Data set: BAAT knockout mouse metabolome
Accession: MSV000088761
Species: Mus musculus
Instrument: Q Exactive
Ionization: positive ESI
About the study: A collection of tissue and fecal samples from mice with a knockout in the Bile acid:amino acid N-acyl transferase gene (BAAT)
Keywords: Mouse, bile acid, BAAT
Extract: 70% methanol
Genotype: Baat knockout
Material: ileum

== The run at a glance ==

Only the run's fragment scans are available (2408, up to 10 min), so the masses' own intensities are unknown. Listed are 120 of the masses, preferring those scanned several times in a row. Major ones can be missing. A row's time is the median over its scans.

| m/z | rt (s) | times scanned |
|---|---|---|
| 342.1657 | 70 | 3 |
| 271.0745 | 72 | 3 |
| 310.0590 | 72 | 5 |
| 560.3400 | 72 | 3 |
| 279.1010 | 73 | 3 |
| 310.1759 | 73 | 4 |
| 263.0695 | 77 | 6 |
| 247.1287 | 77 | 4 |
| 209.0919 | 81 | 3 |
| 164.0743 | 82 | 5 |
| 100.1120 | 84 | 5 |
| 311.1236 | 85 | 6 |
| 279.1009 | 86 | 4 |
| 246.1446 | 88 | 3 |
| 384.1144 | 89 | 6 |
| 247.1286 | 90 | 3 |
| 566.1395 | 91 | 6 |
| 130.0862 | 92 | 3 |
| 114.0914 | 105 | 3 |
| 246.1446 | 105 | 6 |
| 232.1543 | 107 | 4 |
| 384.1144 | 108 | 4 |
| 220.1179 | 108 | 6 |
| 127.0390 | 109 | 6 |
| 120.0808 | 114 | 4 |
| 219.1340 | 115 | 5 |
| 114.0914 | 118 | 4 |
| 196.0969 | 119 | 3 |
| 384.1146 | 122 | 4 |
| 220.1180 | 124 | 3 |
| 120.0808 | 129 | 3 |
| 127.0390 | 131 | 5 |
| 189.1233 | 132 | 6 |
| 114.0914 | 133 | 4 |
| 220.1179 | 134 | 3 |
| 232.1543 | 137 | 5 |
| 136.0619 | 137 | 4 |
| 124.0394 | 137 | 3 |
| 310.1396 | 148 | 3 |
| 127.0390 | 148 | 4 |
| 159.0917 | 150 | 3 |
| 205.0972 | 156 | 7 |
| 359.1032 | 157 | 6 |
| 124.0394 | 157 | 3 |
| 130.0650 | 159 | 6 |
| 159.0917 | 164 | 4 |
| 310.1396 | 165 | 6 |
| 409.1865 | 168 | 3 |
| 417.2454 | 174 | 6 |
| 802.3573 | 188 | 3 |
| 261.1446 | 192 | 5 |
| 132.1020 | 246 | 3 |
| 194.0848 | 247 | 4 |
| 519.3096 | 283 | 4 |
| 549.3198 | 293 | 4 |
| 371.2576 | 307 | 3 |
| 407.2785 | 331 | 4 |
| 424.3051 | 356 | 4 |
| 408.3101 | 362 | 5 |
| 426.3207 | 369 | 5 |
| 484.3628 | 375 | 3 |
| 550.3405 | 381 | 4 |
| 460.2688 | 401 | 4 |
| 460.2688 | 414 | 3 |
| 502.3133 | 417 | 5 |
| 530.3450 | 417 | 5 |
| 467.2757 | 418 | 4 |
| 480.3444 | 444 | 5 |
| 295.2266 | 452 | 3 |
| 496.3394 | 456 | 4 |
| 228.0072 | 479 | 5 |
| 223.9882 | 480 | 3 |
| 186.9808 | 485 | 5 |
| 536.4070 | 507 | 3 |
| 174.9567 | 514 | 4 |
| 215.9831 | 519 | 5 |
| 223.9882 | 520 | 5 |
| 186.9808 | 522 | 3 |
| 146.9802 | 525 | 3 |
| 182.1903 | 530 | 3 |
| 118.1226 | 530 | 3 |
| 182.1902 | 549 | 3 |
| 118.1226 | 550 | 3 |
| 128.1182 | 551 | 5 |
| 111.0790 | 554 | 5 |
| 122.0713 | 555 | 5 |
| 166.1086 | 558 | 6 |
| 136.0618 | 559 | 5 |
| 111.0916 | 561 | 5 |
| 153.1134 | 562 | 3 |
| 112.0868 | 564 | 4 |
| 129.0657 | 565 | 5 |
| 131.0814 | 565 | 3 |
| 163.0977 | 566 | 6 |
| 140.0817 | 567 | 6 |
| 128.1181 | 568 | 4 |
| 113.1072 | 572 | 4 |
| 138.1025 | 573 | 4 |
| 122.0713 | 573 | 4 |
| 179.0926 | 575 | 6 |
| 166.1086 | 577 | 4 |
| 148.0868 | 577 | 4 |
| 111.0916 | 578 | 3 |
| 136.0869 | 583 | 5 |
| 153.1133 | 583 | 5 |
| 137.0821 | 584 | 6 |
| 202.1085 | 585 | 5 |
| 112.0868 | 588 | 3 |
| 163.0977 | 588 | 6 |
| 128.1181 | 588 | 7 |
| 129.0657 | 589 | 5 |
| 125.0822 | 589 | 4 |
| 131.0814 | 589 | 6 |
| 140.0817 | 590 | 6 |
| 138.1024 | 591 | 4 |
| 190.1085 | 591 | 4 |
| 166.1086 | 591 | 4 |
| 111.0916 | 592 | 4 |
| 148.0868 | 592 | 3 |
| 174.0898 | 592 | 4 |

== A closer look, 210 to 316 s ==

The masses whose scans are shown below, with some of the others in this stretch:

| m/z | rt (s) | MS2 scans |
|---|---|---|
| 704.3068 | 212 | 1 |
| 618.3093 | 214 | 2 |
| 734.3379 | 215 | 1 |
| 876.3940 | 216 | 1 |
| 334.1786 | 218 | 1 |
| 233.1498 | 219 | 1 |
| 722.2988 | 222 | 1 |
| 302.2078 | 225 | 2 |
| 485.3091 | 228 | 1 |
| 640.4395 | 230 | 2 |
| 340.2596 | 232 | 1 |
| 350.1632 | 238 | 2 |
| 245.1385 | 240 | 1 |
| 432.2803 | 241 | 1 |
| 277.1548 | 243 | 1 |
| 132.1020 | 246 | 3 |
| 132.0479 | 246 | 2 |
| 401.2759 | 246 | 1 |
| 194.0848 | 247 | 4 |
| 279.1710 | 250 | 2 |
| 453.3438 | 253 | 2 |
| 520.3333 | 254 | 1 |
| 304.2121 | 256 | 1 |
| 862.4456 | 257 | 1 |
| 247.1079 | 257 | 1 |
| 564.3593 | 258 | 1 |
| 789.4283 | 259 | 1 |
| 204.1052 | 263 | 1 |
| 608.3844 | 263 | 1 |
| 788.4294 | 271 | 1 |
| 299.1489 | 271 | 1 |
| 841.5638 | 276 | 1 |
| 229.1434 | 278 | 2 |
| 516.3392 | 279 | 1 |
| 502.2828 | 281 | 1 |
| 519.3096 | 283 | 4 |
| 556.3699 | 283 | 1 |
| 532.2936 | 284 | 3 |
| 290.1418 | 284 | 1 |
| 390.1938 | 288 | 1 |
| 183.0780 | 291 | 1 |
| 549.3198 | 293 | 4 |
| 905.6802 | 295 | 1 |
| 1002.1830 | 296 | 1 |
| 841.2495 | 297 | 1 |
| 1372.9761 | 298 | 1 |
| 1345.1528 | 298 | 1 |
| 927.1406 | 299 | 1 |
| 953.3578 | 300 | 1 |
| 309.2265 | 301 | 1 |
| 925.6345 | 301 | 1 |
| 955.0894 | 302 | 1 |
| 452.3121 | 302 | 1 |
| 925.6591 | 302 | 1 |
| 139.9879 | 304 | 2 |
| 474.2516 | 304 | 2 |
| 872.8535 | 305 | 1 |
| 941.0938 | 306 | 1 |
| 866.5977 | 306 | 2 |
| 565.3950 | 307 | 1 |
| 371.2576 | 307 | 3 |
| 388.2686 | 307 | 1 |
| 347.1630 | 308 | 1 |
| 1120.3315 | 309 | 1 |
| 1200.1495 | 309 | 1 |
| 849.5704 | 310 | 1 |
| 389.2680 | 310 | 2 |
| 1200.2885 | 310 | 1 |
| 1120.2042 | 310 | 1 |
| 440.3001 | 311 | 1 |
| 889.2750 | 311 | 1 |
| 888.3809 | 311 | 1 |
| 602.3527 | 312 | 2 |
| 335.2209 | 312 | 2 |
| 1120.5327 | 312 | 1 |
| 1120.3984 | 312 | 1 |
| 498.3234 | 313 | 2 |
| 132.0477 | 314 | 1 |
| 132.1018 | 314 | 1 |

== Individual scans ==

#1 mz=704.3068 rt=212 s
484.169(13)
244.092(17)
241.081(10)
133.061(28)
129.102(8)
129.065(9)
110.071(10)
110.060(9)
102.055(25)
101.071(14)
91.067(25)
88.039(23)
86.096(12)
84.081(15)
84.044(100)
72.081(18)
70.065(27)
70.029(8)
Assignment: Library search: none. No confident formula. Small ions: 102.055 C4H8NO2+, 88.039 C3H6NO2+, 84.044 C4H6NO+, 72.081 C4H10N+, 70.065 C4H8N+.

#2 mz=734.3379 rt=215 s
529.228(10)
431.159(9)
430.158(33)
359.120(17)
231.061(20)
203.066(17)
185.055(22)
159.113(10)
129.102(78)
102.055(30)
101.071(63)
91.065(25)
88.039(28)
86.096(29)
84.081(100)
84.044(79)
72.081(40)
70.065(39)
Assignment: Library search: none. No confident formula. Small ions: 129.102 C6H13N2O+, 101.071 C4H9N2O+, 84.081 C5H10N+, 84.044 C4H6NO+, 72.081 C4H10N+.

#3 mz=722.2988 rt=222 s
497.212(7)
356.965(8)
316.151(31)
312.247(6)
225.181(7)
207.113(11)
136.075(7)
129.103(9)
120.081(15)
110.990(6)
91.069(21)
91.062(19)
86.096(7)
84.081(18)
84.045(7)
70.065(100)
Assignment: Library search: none. No confident formula. Small ions: 129.103 C6H13N2O+, 120.081 C8H10N+, 86.096 C5H12N+, 84.081 C5H10N+, 70.065 C4H8N+.

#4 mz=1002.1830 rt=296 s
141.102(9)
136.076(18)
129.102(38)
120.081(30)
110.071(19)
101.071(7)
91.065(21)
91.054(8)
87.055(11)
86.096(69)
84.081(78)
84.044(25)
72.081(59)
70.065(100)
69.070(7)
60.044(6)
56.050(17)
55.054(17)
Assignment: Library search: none. No confident formula. Small ions: 129.102 C6H13N2O+, 86.096 C5H12N+, 84.081 C5H10N+, 72.081 C4H10N+, 70.065 C4H8N+.

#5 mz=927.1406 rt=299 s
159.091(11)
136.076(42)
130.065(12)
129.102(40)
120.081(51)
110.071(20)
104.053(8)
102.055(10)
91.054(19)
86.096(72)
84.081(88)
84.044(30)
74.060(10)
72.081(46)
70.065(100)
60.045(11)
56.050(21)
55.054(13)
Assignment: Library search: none. No confident formula. Small ions: 120.081 C8H10N+, 86.096 C5H12N+, 84.081 C5H10N+, 72.081 C4H10N+, 70.065 C4H8N+.

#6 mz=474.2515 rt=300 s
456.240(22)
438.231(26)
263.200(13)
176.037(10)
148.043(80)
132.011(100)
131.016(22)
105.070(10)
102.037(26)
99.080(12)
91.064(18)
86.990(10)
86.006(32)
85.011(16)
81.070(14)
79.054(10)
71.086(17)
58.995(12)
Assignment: Fragments: 438.231 C23H36NO5S+, 148.043 C5H10NO2S+, 132.011 C4H6NO2S+, 131.016 C5H7O2S+, 102.037 C4H8NS+, 86.006 C3H4NS+. C23H40NO7S+; most likely C23H39NO7S as [M+H]+. No structure assigned. (p = 0.86) Likely class: Carboxylic acids and derivatives.

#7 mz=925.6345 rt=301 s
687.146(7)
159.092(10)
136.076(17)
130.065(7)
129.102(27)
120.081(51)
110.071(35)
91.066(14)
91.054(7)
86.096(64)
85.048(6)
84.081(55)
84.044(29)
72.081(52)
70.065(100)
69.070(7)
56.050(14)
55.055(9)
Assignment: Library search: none. No confident formula. Small ions: 120.081 C8H10N+, 86.096 C5H12N+, 84.081 C5H10N+, 72.081 C4H10N+, 70.065 C4H8N+.

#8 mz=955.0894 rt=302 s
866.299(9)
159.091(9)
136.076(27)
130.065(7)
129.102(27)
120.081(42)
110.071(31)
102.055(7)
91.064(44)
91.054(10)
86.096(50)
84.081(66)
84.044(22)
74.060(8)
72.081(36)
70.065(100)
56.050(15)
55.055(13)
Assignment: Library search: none. No confident formula. Small ions: 120.081 C8H10N+, 86.096 C5H12N+, 84.081 C5H10N+, 72.081 C4H10N+, 70.065 C4H8N+.

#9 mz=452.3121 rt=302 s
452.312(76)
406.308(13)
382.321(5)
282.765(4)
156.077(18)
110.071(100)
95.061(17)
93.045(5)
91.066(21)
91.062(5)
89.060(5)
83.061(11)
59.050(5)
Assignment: Assigned ions: 156.077 C6H10N3O2+, 110.071 C5H8N3+, 95.061 C5H7N2+. C24H42N3O5+; most likely C24H41N3O5 as [M+H]+. No structure assigned. (p = 0.89).
Ranked candidates for C24H41N3O5 [M+H]+: O=C(O)CCCCCCCCCCCCCCCCC(=O)NC(Cc1cnc[nH]1)C(=O)O (in silico): 0.09; O=C(CCCCCCCC1OC1CCCCCCCCO)NC(Cc1cnc[nH]1)C(=O)O (in silico): 0.05; other: 0.86

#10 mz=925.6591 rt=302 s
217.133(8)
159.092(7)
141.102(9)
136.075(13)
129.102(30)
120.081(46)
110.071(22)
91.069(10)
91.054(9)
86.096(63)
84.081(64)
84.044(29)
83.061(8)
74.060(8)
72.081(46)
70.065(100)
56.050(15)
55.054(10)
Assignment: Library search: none. No confident formula. Small ions: 120.081 C8H10N+, 86.096 C5H12N+, 84.081 C5H10N+, 72.081 C4H10N+, 70.065 C4H8N+.

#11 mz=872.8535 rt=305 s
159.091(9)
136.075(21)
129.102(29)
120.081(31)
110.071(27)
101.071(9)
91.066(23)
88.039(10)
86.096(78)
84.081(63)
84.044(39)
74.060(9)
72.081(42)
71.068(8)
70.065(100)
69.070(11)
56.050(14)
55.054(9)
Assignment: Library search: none. No confident formula. Small ions: 86.096 C5H12N+, 84.081 C5H10N+, 84.044 C4H6NO+, 72.081 C4H10N+, 70.065 C4H8N+.

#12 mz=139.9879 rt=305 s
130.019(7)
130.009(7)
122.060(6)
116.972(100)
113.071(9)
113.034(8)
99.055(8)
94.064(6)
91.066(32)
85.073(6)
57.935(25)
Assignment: Likely inorganic or metal-containing ion. A better scan would help confirm this. (p = 0.78)

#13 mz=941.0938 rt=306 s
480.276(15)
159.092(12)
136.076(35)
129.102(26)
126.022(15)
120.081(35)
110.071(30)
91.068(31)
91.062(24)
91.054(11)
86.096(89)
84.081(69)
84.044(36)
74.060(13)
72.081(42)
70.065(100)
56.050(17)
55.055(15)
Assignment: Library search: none. No confident formula. Small ions: 86.096 C5H12N+, 84.081 C5H10N+, 84.044 C4H6NO+, 72.081 C4H10N+, 70.065 C4H8N+.

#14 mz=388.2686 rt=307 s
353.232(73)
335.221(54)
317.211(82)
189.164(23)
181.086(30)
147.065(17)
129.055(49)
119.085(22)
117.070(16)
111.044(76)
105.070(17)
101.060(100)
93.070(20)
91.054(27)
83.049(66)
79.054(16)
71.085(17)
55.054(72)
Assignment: Peaks explained: 353.232 C20H33O5+, 317.211 C20H29O3+, 111.044 C6H7O2+, 101.060 C5H9O2+. [M+NH4]+ of C20H34O6; best candidate, uncertain: 6-keto-PGF1a, CCCCCC(O)C=CC1C(O)CC(O)C1CC(=O)CCCCC(=O)O. (p = 0.61). Likely class: Fatty Acyls.
Ranked candidates for C20H34O6 [M+NH4]+: 6-keto-PGF1a, CCCCCC(O)C=CC1C(O)CC(O)C1CC(=O)CCCCC(=O)O: 0.61; CCCCCC(O)C=CC1C(O)CC2OC(C(O)CCCC(=O)O)CC21: 0.05; CCCCCC=CCC(O)C=CC(O)C1CC(O)C(CCCC(=O)O)O1: 0.04; other: 0.30

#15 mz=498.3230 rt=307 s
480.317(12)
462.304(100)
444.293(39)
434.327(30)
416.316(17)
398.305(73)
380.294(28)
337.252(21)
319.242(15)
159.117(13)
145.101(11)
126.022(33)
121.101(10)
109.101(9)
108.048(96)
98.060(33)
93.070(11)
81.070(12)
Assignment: Assigned ions: 462.304 C27H44NO3S+, 444.293 C27H42NO2S+, 398.305 C26H40NO2+, 126.022 C2H8NO3S+, 108.048 C3H10NOS+, 98.060 C5H8NO+. [M+H]+ of C27H47NO5S; best candidate, uncertain: CC(CCC(=O)NCCS(C)=O)C1CCC2C3C(O)CC4CC(O)CCC4(C)C3CC(O)C12C. (p = 0.53). Likely class: Steroids and steroid derivatives.
Ranked candidates for C27H47NO5S [M+H]+: CC(CCC(=O)NCCS(C)=O)C1CCC2C3C(O)CC4CC(O)CCC4(C)C3CC(O)C12C: 0.53; other: 0.47

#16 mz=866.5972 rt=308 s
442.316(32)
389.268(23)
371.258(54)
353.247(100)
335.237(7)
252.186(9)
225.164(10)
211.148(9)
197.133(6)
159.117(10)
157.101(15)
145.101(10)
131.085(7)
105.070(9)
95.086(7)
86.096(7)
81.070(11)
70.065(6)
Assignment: Tentative composition C48H84NO12+. Another ion of the same compound would help confirm this. (p = 0.90)

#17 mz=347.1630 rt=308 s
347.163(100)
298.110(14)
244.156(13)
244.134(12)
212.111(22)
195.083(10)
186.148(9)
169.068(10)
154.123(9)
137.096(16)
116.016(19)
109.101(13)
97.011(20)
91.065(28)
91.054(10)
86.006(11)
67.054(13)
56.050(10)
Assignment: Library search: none. No confident formula. Small ions: 137.096 C9H13O+, 109.101 C8H13+, 91.054 C7H7+, 67.054 C5H7+, 56.050 C3H6N+.

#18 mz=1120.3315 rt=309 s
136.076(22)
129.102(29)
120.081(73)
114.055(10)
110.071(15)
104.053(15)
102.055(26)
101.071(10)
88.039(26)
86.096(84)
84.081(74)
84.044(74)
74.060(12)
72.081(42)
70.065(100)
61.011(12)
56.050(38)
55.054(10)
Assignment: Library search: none. No confident formula. Small ions: 120.081 C8H10N+, 86.096 C5H12N+, 84.081 C5H10N+, 84.044 C4H6NO+, 70.065 C4H8N+.

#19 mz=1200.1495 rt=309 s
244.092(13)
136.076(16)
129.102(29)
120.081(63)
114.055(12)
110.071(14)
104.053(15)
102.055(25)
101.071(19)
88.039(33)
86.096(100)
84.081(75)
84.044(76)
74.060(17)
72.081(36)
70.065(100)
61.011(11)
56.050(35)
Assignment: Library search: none. No confident formula. Small ions: 120.081 C8H10N+, 86.096 C5H12N+, 84.081 C5H10N+, 84.044 C4H6NO+, 70.065 C4H8N+.

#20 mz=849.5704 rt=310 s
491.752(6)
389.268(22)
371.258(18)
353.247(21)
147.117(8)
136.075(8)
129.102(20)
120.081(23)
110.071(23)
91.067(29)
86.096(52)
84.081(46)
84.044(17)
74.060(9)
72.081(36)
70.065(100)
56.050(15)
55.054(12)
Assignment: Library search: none. No confident formula. Small ions: 120.081 C8H10N+, 86.096 C5H12N+, 84.081 C5H10N+, 72.081 C4H10N+, 70.065 C4H8N+.

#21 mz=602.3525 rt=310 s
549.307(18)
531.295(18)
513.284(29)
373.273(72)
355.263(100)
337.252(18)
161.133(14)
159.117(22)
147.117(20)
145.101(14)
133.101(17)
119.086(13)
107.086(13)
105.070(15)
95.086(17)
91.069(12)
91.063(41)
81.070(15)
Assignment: Fragment formulas: 513.284 C30H41O7+, 373.273 C24H37O3+, 159.117 C12H15+, 147.117 C11H15+. Composition C30H52NO11+; not identified further. (p = 0.99) Likely class: Steroids and steroid derivatives.

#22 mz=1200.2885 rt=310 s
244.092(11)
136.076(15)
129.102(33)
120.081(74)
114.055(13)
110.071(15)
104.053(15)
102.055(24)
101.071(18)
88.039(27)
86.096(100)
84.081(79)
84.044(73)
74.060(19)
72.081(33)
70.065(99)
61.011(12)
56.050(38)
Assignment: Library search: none. No confident formula. Small ions: 120.081 C8H10N+, 86.096 C5H12N+, 84.081 C5H10N+, 84.044 C4H6NO+, 70.065 C4H8N+.

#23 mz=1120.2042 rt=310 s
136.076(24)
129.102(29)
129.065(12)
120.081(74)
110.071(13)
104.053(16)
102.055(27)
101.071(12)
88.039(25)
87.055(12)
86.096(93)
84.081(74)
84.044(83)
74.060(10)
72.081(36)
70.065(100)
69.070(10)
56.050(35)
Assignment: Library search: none. No confident formula. Small ions: 120.081 C8H10N+, 86.096 C5H12N+, 84.081 C5H10N+, 84.044 C4H6NO+, 70.065 C4H8N+.

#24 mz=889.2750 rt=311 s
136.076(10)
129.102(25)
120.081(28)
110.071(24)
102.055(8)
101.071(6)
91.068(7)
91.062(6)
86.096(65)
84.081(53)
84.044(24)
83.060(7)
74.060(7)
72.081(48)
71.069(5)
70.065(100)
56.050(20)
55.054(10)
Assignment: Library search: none. No confident formula. Small ions: 120.081 C8H10N+, 86.096 C5H12N+, 84.081 C5H10N+, 72.081 C4H10N+, 70.065 C4H8N+.

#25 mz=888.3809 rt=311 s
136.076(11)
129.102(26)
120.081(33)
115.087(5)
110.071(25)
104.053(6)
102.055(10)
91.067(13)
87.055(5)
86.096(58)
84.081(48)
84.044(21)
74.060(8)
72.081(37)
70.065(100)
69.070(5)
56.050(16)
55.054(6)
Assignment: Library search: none. No confident formula. Small ions: 120.081 C8H10N+, 86.096 C5H12N+, 84.081 C5H10N+, 72.081 C4H10N+, 70.065 C4H8N+.

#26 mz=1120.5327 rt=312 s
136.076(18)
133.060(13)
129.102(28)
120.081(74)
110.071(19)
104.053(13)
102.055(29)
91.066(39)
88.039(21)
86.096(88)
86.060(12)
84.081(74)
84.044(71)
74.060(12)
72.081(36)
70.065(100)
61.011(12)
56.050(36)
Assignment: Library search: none. No confident formula. Small ions: 120.081 C8H10N+, 86.096 C5H12N+, 84.081 C5H10N+, 84.044 C4H6NO+, 70.065 C4H8N+.

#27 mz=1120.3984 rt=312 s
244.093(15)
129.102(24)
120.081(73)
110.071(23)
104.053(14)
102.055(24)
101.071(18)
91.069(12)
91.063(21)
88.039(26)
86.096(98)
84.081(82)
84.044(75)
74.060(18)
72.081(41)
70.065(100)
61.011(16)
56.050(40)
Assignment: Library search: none. No confident formula. Small ions: 120.081 C8H10N+, 86.096 C5H12N+, 84.081 C5H10N+, 84.044 C4H6NO+, 70.065 C4H8N+.

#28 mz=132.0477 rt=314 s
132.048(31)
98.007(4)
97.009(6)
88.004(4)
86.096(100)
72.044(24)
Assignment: Tentative composition C5H10NOS+. May be an in-source fragment. Much of the strong signal is not assigned to this ion.

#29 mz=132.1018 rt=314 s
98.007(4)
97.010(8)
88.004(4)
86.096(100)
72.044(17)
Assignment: Assigned ions: 86.096 C5H12N+, 72.044 C3H6NO+. Tentatively Leucine, CC(C)CC(N)C(=O)O or a related isomer (C6H13NO2, [M+H]+). (p = 0.68) Likely class: Carboxylic acids and derivatives.

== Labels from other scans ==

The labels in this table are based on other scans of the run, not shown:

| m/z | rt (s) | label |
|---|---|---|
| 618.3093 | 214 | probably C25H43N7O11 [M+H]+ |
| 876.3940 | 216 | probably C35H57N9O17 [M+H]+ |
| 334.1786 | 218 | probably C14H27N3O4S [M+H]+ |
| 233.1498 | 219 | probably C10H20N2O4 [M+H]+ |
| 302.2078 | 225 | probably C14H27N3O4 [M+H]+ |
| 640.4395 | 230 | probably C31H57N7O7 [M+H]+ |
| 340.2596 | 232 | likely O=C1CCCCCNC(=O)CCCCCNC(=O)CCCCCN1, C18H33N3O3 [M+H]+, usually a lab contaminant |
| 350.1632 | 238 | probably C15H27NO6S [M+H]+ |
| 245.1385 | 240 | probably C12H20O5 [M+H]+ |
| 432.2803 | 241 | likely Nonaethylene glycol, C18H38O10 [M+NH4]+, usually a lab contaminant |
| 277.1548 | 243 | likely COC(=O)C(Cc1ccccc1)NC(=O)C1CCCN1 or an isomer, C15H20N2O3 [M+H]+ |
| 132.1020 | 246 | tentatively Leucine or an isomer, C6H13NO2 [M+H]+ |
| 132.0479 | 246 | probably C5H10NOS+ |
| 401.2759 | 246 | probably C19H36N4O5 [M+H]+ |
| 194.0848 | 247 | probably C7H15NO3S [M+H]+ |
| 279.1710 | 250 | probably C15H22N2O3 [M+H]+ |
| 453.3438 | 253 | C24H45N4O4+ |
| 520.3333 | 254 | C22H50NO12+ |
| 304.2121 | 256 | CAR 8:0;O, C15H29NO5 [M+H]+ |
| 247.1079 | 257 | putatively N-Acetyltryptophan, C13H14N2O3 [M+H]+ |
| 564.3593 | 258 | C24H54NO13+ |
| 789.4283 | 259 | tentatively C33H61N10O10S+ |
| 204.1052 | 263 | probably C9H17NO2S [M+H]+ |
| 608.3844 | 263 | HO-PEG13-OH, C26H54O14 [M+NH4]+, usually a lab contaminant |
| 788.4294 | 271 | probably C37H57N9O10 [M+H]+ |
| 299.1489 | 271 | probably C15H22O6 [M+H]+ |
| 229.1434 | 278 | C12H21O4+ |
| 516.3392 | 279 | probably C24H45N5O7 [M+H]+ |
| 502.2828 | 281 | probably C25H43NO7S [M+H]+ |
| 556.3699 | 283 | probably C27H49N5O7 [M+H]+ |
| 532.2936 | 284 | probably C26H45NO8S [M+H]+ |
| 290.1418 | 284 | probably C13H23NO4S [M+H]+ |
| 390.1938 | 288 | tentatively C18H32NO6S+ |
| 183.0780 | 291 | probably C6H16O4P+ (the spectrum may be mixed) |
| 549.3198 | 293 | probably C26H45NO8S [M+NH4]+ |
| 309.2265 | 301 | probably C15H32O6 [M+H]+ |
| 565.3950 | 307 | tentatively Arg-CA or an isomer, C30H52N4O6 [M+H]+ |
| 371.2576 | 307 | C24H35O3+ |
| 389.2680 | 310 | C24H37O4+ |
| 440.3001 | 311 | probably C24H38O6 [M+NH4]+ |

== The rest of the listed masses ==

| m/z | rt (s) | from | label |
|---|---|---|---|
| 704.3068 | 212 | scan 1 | unknown |
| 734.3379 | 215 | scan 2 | unknown |
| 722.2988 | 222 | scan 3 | unknown |
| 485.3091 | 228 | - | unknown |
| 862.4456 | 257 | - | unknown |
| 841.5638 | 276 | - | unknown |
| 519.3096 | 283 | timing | probably [M+NH4]+ of the molecule that gives 502.2828 (C25H43NO7S) |
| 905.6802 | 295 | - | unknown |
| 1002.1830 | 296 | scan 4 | unknown |
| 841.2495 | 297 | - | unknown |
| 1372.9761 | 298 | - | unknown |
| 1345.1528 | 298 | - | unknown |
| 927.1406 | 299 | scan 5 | unknown |
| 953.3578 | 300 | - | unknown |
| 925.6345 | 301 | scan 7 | unknown |
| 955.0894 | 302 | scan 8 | unknown |
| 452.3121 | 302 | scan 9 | probably C24H41N3O5 [M+H]+ |
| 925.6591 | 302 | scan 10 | unknown |
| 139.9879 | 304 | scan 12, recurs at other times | probably an inorganic or metal-containing ion (perhaps background, or a peak's tail) |
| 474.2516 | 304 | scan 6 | probably C23H39NO7S [M+H]+ |
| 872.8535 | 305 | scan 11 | unknown |
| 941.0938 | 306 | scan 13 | unknown |
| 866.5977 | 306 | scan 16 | tentatively C48H84NO12+ |
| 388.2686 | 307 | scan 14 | tentatively 6-keto-PGF1a, C20H34O6 [M+NH4]+ |
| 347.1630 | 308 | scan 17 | unknown |
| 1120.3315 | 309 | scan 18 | unknown |
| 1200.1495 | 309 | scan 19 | unknown |
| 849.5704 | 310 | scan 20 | unknown |
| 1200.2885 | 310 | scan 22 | unknown |
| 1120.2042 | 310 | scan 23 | unknown |
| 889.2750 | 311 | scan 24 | unknown |
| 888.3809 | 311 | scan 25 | unknown |
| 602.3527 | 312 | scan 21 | C30H52NO11+ |
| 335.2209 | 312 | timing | probably [M+H-2H2O]+ of the molecule that gives 388.2686 (tentatively 6-keto-PGF1a) |
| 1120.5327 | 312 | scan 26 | unknown |
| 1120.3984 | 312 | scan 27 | unknown |
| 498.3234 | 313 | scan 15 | tentatively CC(CCC(=O)NCCS(C)=O)C1CCC2C3C(O)CC4CC(O)CCC4(C)C3CC(O)C12C, C27H47NO5S [M+H]+ |
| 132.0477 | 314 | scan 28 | tentatively C5H10NOS+ (the spectrum may be mixed) |
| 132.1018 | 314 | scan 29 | tentatively Leucine or an isomer, C6H13NO2 [M+H]+ |

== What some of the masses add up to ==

- At 281 s, 2 masses probably come from one molecule, C25H43NO7S: 502.2828 [M+H]+ and 519.3096 [M+NH4]+.
- At 307 s, 2 masses probably come from one molecule, tentatively 6-keto-PGF1a (C20H34O6): 388.2686 [M+NH4]+ and 335.2209 [M+H-2H2O]+.